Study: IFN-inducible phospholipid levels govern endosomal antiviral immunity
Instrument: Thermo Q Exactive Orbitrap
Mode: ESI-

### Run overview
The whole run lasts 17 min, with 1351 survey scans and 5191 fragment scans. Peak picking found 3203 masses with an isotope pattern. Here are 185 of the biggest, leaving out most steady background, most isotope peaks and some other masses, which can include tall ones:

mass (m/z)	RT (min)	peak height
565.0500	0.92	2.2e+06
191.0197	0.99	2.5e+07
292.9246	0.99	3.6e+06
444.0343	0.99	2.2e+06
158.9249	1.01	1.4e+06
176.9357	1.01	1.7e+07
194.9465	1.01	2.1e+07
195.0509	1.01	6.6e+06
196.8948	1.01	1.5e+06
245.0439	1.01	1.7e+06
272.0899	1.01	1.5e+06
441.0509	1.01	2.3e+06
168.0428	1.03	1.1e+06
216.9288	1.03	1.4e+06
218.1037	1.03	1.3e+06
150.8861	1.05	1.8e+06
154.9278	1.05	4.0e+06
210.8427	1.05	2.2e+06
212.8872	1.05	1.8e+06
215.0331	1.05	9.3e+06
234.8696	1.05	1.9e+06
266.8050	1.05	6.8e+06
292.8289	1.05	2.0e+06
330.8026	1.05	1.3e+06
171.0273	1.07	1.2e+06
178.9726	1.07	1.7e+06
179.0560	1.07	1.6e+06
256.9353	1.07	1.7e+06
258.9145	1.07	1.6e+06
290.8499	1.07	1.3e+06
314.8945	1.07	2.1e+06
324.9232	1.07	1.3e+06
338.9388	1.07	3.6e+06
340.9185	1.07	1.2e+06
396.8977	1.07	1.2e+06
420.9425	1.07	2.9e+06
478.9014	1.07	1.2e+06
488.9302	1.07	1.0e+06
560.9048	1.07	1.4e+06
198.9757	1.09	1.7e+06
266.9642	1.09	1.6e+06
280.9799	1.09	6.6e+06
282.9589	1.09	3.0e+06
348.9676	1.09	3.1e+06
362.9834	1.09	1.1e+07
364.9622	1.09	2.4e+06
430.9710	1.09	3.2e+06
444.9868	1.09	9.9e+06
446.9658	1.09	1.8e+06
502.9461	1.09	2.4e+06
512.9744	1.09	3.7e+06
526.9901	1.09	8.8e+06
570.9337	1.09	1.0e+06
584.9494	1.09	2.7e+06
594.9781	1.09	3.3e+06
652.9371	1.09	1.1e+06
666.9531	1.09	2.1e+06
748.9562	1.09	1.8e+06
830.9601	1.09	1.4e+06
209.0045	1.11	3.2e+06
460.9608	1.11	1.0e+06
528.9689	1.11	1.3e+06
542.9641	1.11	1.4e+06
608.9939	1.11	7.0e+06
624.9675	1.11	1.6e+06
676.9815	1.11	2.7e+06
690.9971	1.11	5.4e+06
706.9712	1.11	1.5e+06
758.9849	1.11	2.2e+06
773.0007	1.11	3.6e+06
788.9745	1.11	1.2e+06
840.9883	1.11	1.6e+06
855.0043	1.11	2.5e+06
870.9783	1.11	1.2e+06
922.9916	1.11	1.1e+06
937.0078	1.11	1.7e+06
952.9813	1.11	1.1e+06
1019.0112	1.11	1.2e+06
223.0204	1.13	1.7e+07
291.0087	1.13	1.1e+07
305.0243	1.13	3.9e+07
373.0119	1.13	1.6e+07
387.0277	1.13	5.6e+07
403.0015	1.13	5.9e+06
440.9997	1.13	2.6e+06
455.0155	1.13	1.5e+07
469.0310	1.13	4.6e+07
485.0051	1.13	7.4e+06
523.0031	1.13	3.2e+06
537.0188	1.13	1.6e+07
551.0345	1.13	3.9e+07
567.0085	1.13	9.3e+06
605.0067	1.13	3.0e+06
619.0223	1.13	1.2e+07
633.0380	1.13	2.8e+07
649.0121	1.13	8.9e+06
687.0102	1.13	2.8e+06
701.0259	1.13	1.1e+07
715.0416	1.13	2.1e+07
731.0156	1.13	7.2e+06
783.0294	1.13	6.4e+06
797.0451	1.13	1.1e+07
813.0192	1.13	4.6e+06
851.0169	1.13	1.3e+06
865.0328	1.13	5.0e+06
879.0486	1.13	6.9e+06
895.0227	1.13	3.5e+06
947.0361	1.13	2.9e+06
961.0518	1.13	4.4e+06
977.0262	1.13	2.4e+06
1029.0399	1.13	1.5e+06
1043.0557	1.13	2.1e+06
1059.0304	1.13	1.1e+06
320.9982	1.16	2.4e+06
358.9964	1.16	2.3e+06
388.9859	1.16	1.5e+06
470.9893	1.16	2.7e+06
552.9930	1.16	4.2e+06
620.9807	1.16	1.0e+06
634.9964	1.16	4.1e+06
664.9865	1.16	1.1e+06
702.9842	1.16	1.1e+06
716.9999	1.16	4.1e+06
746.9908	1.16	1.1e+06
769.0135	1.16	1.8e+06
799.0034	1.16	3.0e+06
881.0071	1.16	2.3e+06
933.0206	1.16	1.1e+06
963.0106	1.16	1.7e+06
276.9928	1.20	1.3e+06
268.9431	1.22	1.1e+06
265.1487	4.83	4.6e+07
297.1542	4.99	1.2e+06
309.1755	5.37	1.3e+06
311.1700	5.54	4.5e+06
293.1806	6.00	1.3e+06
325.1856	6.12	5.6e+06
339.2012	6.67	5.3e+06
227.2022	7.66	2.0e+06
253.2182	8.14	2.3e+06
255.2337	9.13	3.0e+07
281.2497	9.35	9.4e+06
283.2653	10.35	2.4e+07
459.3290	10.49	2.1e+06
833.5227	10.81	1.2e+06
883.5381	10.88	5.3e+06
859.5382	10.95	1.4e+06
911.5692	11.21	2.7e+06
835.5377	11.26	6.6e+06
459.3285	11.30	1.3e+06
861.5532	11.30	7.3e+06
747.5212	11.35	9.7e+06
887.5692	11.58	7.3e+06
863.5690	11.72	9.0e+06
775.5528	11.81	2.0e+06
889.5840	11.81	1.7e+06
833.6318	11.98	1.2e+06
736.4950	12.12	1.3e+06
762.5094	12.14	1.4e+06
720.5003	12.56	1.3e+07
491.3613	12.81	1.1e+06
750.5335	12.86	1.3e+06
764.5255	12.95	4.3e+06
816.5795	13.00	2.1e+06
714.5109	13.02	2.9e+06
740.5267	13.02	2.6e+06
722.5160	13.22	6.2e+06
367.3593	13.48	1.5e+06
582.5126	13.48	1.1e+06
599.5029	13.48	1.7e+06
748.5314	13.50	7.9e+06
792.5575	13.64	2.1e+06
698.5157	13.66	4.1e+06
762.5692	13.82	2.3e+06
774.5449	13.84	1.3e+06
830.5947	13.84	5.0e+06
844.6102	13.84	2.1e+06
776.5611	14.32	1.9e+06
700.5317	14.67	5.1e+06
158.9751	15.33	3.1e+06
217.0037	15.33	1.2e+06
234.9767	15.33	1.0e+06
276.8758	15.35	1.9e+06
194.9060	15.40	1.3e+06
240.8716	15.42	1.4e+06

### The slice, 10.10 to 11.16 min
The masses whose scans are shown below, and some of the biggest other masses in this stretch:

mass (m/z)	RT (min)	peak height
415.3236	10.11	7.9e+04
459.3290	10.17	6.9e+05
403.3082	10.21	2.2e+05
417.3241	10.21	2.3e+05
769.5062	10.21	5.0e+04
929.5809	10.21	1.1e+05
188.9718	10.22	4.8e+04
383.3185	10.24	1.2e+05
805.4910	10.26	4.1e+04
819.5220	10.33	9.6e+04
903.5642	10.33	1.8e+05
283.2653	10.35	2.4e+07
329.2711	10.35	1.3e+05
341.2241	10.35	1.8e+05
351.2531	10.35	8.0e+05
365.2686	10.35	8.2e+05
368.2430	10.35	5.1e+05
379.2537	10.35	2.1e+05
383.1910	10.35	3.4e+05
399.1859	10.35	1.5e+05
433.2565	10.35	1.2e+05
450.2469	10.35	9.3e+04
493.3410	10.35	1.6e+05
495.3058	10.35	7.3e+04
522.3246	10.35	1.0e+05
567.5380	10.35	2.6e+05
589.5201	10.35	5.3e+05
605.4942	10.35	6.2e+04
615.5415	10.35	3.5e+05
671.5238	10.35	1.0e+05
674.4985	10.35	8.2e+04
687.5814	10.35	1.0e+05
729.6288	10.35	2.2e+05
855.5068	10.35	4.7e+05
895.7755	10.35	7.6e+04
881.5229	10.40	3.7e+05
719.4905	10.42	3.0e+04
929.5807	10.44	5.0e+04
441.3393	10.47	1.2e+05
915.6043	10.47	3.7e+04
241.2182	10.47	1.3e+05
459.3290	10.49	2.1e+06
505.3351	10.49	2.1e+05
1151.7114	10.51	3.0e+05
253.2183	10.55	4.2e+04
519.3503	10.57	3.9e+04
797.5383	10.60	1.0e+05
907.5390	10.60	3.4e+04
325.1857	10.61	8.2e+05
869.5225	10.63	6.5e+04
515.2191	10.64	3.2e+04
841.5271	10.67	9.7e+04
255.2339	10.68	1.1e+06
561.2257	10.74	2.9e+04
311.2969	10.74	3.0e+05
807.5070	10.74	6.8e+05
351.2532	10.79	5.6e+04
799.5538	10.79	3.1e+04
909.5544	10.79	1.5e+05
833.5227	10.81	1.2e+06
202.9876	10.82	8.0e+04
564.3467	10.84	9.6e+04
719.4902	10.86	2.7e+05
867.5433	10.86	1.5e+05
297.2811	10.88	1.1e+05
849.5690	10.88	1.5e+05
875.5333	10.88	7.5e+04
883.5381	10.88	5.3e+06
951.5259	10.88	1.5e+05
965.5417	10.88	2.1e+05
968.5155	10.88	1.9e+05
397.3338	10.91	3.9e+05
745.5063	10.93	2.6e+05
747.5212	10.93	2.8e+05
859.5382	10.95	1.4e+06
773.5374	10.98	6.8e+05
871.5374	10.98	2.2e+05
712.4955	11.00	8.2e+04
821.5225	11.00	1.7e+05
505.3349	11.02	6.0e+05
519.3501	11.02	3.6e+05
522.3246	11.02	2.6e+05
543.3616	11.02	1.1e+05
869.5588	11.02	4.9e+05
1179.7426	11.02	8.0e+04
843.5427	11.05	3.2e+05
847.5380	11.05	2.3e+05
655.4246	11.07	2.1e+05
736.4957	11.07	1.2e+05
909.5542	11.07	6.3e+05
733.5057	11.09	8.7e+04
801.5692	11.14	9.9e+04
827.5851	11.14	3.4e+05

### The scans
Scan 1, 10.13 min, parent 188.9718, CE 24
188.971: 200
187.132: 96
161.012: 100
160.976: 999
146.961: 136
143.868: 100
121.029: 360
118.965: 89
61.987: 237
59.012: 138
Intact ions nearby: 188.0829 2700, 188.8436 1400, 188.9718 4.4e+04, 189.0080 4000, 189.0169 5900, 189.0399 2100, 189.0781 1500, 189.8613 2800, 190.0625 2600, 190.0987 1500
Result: Precursor loses CO to 160.976, C2H2O to 146.961. No confident formula. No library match.

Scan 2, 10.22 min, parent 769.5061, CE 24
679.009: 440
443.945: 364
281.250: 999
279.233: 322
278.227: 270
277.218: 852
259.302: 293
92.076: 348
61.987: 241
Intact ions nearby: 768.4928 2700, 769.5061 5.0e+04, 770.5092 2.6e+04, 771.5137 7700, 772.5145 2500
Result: Ion formula C42H74O10P-; adduct and structure open. (p = 0.93) Class: Glycerophospholipids.

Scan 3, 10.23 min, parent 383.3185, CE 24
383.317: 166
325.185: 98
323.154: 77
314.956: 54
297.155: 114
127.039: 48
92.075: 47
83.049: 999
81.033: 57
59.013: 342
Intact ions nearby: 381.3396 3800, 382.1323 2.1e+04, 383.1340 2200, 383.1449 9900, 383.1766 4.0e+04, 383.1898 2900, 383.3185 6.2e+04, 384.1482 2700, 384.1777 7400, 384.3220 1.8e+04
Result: Tentative composition C23H43O4-.

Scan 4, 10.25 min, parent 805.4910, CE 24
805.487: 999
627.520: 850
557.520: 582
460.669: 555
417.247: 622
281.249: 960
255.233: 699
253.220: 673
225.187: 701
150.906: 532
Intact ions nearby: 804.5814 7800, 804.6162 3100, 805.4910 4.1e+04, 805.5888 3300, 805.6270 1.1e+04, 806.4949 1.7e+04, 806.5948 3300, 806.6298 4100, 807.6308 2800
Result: Likely formula C41H75O13P ([M-H]-, ion C41H74O13P-). (p = 0.72)

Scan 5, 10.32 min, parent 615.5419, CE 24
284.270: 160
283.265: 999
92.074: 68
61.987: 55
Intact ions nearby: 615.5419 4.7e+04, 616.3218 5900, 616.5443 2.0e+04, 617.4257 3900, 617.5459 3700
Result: Candidate ion formulas, none certain: C37H75O4S-, score 0.10. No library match.

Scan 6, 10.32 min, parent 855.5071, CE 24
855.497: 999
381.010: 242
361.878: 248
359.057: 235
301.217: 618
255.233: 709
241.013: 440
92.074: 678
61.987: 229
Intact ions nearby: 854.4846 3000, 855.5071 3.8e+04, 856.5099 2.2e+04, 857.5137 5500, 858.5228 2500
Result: PI 16:0_20:5, C45H77O13P, [M-H]-; phosphatidylinositol by its class-specific fragments. Chain lengths come from the fragments; sn-positions and double-bond positions are open.

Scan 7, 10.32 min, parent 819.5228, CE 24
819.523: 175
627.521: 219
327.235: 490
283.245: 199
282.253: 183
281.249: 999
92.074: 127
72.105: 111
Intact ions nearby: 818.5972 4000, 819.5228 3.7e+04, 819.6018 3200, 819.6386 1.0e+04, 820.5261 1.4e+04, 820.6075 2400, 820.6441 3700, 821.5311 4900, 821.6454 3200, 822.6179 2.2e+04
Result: Likely formula C46H77O10P ([M-H]-, ion C46H76O10P-). (p = 0.96) Class: Glycerophospholipids.

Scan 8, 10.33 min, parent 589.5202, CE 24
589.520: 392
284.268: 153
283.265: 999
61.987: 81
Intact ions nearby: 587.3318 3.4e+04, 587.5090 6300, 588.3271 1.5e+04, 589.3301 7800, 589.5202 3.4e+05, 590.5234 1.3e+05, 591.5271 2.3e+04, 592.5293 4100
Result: Ion formula C36H70NaO4-; adduct and structure open. Another ion of the same compound would help confirm this. (p = 0.97)

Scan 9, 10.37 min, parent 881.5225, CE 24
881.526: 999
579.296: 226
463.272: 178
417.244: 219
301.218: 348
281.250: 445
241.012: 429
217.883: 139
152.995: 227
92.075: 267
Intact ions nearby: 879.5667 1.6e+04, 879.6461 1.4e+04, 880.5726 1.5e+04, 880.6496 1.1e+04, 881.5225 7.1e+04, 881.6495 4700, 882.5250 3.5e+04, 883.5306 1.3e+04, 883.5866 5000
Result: Level 3: PI 18:1_20:5 | C47H79O13P | [M-H]-. Double-bond positions are not determined.

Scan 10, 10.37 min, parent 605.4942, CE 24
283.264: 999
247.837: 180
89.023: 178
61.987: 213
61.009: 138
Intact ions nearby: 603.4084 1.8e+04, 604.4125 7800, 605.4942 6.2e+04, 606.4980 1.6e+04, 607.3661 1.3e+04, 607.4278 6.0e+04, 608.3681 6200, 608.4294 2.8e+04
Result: Tentative composition C34H70O6P-. (p = 0.52)

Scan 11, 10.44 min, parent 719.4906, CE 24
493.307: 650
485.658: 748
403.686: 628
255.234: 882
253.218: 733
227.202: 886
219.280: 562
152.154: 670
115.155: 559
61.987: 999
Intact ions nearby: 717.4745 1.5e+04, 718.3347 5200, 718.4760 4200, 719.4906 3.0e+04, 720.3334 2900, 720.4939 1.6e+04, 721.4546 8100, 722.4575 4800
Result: Tentative composition C38H72O10P-. Much of the strong signal is not assigned to this ion.

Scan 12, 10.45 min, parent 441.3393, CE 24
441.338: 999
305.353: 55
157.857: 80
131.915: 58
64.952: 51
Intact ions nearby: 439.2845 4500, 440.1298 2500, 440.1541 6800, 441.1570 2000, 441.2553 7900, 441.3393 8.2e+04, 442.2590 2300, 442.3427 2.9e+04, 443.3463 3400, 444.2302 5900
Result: Tentative composition C29H45O3-.

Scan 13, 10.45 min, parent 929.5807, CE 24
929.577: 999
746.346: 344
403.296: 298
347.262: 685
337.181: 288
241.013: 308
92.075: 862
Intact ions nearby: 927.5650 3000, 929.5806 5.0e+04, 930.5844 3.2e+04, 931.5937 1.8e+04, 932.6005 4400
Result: A weak lead: PI O-38:5, C47H83O12P, [M+CH3COO]-. (p = 0.53)

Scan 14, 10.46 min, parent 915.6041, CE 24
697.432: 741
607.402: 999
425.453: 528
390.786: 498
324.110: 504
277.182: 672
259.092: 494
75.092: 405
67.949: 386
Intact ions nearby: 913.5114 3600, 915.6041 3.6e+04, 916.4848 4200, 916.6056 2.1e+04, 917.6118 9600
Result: [M-H]- of C56H84O10; best candidate, uncertain: CC(C)(C)c1cc(CCC(=O)OCC(CO)(COC(=O)CCc2cc(C(C)(C)C)c(O)c(C(C)(C)C)c2)COC(=O)CCc2cc(C(C)(C)C)c(O)c(C(C)(C)C)c2)cc(C(C)(C)C)c1O. Much of the strong signal is not assigned to this ion.

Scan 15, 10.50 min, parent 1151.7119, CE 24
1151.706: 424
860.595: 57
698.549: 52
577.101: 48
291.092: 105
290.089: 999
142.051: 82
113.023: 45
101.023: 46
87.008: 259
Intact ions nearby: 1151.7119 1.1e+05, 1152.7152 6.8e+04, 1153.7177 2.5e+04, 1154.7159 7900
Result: Likely formula C57H104N2O21 ([M-H]-, ion C57H103N2O21-). (p = 0.91) Class: Sphingolipids.

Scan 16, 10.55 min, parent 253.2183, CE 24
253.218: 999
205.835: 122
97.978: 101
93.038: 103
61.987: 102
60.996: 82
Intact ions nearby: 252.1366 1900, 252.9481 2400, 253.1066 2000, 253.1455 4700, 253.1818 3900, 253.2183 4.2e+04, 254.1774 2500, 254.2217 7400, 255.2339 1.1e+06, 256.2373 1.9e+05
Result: Tentative composition C16H29O2-.

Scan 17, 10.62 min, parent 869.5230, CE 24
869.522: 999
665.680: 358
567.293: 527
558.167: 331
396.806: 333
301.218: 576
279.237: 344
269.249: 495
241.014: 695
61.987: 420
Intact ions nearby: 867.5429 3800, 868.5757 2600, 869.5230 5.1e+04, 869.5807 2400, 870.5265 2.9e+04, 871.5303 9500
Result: phosphatidylinositol; PI 17:0_20:5; C46H79O13P; [M-H]-.

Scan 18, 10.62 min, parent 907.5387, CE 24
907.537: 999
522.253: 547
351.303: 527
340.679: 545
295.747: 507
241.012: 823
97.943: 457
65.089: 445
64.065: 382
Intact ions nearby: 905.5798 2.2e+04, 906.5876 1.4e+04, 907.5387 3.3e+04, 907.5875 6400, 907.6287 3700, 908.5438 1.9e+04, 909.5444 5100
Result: A weak lead: PI 40:7, C49H81O13P, [M-H]-.

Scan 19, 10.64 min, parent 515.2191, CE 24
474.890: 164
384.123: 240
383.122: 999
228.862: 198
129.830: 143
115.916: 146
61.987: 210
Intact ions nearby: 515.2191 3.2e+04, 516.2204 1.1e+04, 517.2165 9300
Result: No confident formula. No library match.

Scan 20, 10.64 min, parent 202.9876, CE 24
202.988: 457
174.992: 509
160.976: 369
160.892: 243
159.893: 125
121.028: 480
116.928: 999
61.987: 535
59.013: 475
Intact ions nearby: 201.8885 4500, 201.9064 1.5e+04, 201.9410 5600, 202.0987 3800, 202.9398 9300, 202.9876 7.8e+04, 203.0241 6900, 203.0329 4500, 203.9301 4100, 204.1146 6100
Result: Precursor loses CO to 174.992, C2H2O to 160.976. No confident formula. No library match.

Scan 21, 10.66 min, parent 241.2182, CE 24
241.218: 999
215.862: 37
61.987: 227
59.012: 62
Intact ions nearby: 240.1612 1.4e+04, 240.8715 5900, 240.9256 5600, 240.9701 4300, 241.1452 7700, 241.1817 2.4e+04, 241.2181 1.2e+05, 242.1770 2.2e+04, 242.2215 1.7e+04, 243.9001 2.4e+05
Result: Tentative composition C15H29O2-.

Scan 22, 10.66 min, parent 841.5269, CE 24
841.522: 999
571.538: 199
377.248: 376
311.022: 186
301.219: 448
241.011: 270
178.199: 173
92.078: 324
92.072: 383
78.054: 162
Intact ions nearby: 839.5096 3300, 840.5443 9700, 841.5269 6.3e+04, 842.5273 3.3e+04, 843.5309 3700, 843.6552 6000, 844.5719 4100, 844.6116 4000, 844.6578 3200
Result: A weak lead: PI O-36:5, C45H79O12P, [M-H]-.

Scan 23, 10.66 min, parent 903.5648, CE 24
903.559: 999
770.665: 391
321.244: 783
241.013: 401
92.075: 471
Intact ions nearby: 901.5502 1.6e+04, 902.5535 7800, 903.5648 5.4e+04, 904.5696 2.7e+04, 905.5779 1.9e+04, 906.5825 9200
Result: Tentative composition C47H84O14P-. (p = 0.53)

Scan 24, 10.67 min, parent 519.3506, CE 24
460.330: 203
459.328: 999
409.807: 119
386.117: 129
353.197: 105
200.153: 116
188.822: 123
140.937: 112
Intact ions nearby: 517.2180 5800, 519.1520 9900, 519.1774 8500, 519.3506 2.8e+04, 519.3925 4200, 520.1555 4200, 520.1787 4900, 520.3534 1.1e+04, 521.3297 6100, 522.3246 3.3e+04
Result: Precursor loses C2H4O2 to 459.328. Candidate ion formulas, none certain: C34H47O4-, score 0.20. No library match.

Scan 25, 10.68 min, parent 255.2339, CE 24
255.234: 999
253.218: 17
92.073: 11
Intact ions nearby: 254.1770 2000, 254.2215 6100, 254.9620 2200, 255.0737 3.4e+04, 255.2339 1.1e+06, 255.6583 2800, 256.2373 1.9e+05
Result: Likely formula C16H32O2 ([M-H]-, ion C16H31O2-).

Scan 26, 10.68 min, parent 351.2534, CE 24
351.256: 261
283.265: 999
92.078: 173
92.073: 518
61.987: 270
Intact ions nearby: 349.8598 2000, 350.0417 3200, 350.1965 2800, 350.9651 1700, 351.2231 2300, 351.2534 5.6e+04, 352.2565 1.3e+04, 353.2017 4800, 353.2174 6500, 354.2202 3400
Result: Tentative composition C21H35O4-. (p = 0.62)

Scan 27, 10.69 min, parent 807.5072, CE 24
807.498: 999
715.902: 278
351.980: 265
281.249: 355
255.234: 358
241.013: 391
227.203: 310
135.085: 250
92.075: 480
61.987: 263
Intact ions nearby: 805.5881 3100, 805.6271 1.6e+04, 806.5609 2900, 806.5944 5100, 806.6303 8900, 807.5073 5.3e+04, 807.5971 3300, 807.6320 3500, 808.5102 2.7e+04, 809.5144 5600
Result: Level 3: PI 14:0_18:1 | C41H77O13P | [M-H]-.

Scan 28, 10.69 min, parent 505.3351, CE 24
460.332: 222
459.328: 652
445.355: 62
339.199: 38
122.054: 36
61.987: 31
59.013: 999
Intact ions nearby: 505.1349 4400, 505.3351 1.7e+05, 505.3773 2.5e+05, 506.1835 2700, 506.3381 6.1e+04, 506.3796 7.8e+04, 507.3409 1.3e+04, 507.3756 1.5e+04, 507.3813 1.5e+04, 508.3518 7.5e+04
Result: Precursor loses CH2O2 to 459.328. No confident formula. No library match. The spectrum may be mixed.

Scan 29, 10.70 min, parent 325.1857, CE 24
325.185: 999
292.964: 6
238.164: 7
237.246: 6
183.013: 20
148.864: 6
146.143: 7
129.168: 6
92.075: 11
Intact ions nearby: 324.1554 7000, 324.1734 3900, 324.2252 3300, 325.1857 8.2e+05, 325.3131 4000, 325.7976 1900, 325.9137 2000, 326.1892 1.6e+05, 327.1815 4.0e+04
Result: Ion formula C18H29O3S-; adduct and structure open. A better scan would help confirm this.

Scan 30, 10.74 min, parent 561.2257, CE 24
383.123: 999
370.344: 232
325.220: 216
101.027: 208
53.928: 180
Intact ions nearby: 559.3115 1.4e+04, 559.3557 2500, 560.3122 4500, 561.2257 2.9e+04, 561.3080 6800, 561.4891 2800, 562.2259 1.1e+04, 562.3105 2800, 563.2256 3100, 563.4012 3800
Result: Candidate ion formulas, none certain: C23H37N4O10S-, score 0.11. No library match.

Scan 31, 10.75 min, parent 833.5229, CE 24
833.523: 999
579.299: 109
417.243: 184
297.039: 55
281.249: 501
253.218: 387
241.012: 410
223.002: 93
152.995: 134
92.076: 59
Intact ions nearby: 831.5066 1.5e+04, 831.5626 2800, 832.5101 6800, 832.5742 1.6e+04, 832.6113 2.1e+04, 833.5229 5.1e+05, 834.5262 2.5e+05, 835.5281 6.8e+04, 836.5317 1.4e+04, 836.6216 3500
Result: Fragments are those of a phosphatidylinositol. Mass fits PI 16:1_18:1, C43H79O13P, as [M-H]-.

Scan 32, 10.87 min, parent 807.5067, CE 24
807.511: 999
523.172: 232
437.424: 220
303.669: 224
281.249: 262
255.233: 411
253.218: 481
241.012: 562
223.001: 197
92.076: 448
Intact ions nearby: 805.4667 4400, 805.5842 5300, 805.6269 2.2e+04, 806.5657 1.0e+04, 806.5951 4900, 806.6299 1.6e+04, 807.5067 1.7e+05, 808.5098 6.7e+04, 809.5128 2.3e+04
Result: Fragments are those of a phosphatidylinositol. Mass fits PI 16:0_16:1, C41H77O13P, as [M-H]-. Chain lengths come from the fragments; sn-positions and double-bond positions are open.

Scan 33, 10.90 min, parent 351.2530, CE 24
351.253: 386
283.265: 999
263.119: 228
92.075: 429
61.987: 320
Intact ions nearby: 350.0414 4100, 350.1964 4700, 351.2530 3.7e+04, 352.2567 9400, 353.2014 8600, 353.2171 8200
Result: Ion formula C19H36NaO4-; adduct and structure open. Another ion of the same compound would help confirm this. (p = 0.96)

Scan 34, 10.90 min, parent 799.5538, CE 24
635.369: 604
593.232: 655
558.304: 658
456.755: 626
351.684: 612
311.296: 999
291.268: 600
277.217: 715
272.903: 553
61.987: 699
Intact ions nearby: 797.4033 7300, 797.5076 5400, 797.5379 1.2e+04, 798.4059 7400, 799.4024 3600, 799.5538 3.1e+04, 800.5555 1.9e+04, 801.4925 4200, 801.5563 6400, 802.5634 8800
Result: Ion formula C44H80O10P-; adduct and structure open. A better scan would help confirm this. Much of the strong signal is not assigned to this ion.

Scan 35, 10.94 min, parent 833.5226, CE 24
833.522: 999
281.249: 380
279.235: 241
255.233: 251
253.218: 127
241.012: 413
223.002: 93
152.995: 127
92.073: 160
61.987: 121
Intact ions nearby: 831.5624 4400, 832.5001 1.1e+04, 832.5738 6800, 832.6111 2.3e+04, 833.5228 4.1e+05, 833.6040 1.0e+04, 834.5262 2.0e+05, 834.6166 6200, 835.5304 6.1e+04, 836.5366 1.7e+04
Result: [M-H]- of PI 34:2, C43H79O13P (rule-based lipid annotation). Sum composition; the individual chains are not resolved.

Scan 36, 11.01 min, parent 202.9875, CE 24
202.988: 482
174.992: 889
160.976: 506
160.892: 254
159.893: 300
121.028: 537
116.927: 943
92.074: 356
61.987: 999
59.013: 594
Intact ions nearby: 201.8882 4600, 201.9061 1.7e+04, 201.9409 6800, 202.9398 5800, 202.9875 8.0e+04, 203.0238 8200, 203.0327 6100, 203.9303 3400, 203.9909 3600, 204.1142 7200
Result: Precursor loses CO to 174.992, C2H2O to 160.976. No confident formula. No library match.

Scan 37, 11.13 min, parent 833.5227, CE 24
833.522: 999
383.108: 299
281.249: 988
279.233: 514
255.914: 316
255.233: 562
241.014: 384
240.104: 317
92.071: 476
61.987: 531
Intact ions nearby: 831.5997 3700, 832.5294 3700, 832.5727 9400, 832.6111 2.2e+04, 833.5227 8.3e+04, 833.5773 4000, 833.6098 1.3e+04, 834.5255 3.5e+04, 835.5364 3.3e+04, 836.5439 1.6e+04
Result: Tentative composition C43H78O13P-.

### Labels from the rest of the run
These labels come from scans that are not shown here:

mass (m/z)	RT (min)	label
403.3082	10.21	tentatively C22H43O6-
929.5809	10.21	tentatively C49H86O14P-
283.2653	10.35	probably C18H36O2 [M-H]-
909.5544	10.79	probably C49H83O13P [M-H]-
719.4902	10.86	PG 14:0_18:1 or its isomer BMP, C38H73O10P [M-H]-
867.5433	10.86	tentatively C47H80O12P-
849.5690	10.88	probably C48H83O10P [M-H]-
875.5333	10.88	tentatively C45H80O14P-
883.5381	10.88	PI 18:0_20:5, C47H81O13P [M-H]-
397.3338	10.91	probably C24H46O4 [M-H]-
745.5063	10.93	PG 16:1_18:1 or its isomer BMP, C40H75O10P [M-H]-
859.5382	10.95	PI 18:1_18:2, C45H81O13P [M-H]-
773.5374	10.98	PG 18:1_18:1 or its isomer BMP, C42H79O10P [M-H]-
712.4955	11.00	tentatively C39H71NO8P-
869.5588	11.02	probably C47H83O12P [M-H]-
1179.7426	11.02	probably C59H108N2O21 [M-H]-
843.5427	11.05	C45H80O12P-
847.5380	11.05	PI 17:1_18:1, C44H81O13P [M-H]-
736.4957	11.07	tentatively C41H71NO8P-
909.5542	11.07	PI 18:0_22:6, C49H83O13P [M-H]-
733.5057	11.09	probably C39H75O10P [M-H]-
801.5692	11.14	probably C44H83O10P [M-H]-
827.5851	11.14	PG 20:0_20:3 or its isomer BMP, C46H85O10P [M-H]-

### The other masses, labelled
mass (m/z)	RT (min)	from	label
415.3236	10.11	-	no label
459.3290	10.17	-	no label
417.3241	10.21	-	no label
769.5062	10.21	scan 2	C42H74O10P-
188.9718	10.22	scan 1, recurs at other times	no label (perhaps background, or a peak's tail)
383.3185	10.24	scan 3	tentatively C23H43O4-
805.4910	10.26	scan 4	probably C41H75O13P [M-H]-
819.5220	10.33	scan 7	probably C46H77O10P [M-H]-
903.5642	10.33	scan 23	tentatively C47H84O14P-
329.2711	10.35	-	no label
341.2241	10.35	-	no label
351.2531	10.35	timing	probably [M-H+HCOONa]- of the molecule that gives 283.2653 (C18H36O2)
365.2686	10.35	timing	probably [M-H+CH3COONa]- of the molecule that gives 283.2653 (C18H36O2)
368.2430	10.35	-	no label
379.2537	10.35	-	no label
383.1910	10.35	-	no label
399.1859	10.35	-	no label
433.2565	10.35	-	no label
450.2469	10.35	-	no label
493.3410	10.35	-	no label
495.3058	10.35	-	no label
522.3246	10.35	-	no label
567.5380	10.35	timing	probably [2M-H]- of the molecule that gives 283.2653 (C18H36O2)
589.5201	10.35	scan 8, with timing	probably [2M+Na-2H]- of the molecule that gives 283.2653 (C18H36O2)
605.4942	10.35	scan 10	tentatively C34H70O6P-
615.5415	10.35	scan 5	no label
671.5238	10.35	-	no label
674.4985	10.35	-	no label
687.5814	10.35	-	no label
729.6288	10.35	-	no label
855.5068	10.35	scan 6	PI 16:0_20:5, C45H77O13P [M-H]-
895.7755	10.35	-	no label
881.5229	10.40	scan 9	PI 18:1_20:5, C47H79O13P [M-H]-
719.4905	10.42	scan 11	tentatively C38H72O10P- (the spectrum may be mixed)
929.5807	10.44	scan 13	tentatively PI O-38:5, C47H83O12P [M+CH3COO]-
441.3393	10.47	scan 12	tentatively C29H45O3-
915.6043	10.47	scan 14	tentatively CC(C)(C)c1cc(CCC(=O)OCC(CO)(COC(=O)CCc2cc(C(C)(C)C)c(O)c(C(C)(C)C)c2)COC(=O)CCc2cc(C(C)(C)C)c(O)c(C(C)(C)C)c2)cc(C(C)(C)C)c1O, C56H84O10 [M-H]- (the spectrum may be mixed), usually a lab contaminant
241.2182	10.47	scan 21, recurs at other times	tentatively C15H29O2- (perhaps background, or a peak's tail)
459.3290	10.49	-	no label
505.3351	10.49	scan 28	no label
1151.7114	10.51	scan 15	probably C57H104N2O21 [M-H]-
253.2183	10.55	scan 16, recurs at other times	tentatively C16H29O2- (perhaps background, or a peak's tail)
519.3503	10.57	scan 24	no label
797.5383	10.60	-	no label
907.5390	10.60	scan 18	tentatively PI 40:7, C49H81O13P [M-H]-
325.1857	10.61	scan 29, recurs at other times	probably C18H29O3S- (perhaps background, or a peak's tail)
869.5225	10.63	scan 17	PI 17:0_20:5, C46H79O13P [M-H]-
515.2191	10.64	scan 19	no label
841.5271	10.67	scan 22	tentatively PI O-36:5, C45H79O12P [M-H]-
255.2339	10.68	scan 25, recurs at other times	probably C16H32O2 [M-H]- (perhaps background, or a peak's tail)
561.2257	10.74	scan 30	no label
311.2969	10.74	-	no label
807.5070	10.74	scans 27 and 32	PI 14:0_18:1, C41H77O13P [M-H]-
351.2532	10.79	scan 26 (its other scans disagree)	tentatively C21H35O4-
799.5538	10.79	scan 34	probably C44H80O10P- (the spectrum may be mixed)
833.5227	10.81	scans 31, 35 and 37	PI 16:1_18:1, C43H79O13P [M-H]-
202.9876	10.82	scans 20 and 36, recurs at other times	no label (perhaps background, or a peak's tail)
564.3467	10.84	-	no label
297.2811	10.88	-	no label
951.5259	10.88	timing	probably [M-H+HCOONa]- of the molecule that gives 883.5381 (PI 18:0_20:5)
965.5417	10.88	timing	probably [M-H+CH3COONa]- of the molecule that gives 883.5381 (PI 18:0_20:5)
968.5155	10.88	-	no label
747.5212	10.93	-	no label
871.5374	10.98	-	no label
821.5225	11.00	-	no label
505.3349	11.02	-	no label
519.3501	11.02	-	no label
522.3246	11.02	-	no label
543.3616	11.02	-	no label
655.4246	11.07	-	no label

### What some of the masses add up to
- At 10.35 min, 5 masses probably come from one molecule, C18H36O2: 283.2653 [M-H]-, 351.2531 [M-H+HCOONa]-, 365.2686 [M-H+CH3COONa]-, 567.5380 [2M-H]- and 589.5201 [2M+Na-2H]-.
- At 10.88 min, 3 masses probably come from one molecule, PI 18:0_20:5 (C47H81O13P): 883.5381 [M-H]-, 951.5259 [M-H+HCOONa]- and 965.5417 [M-H+CH3COONa]-.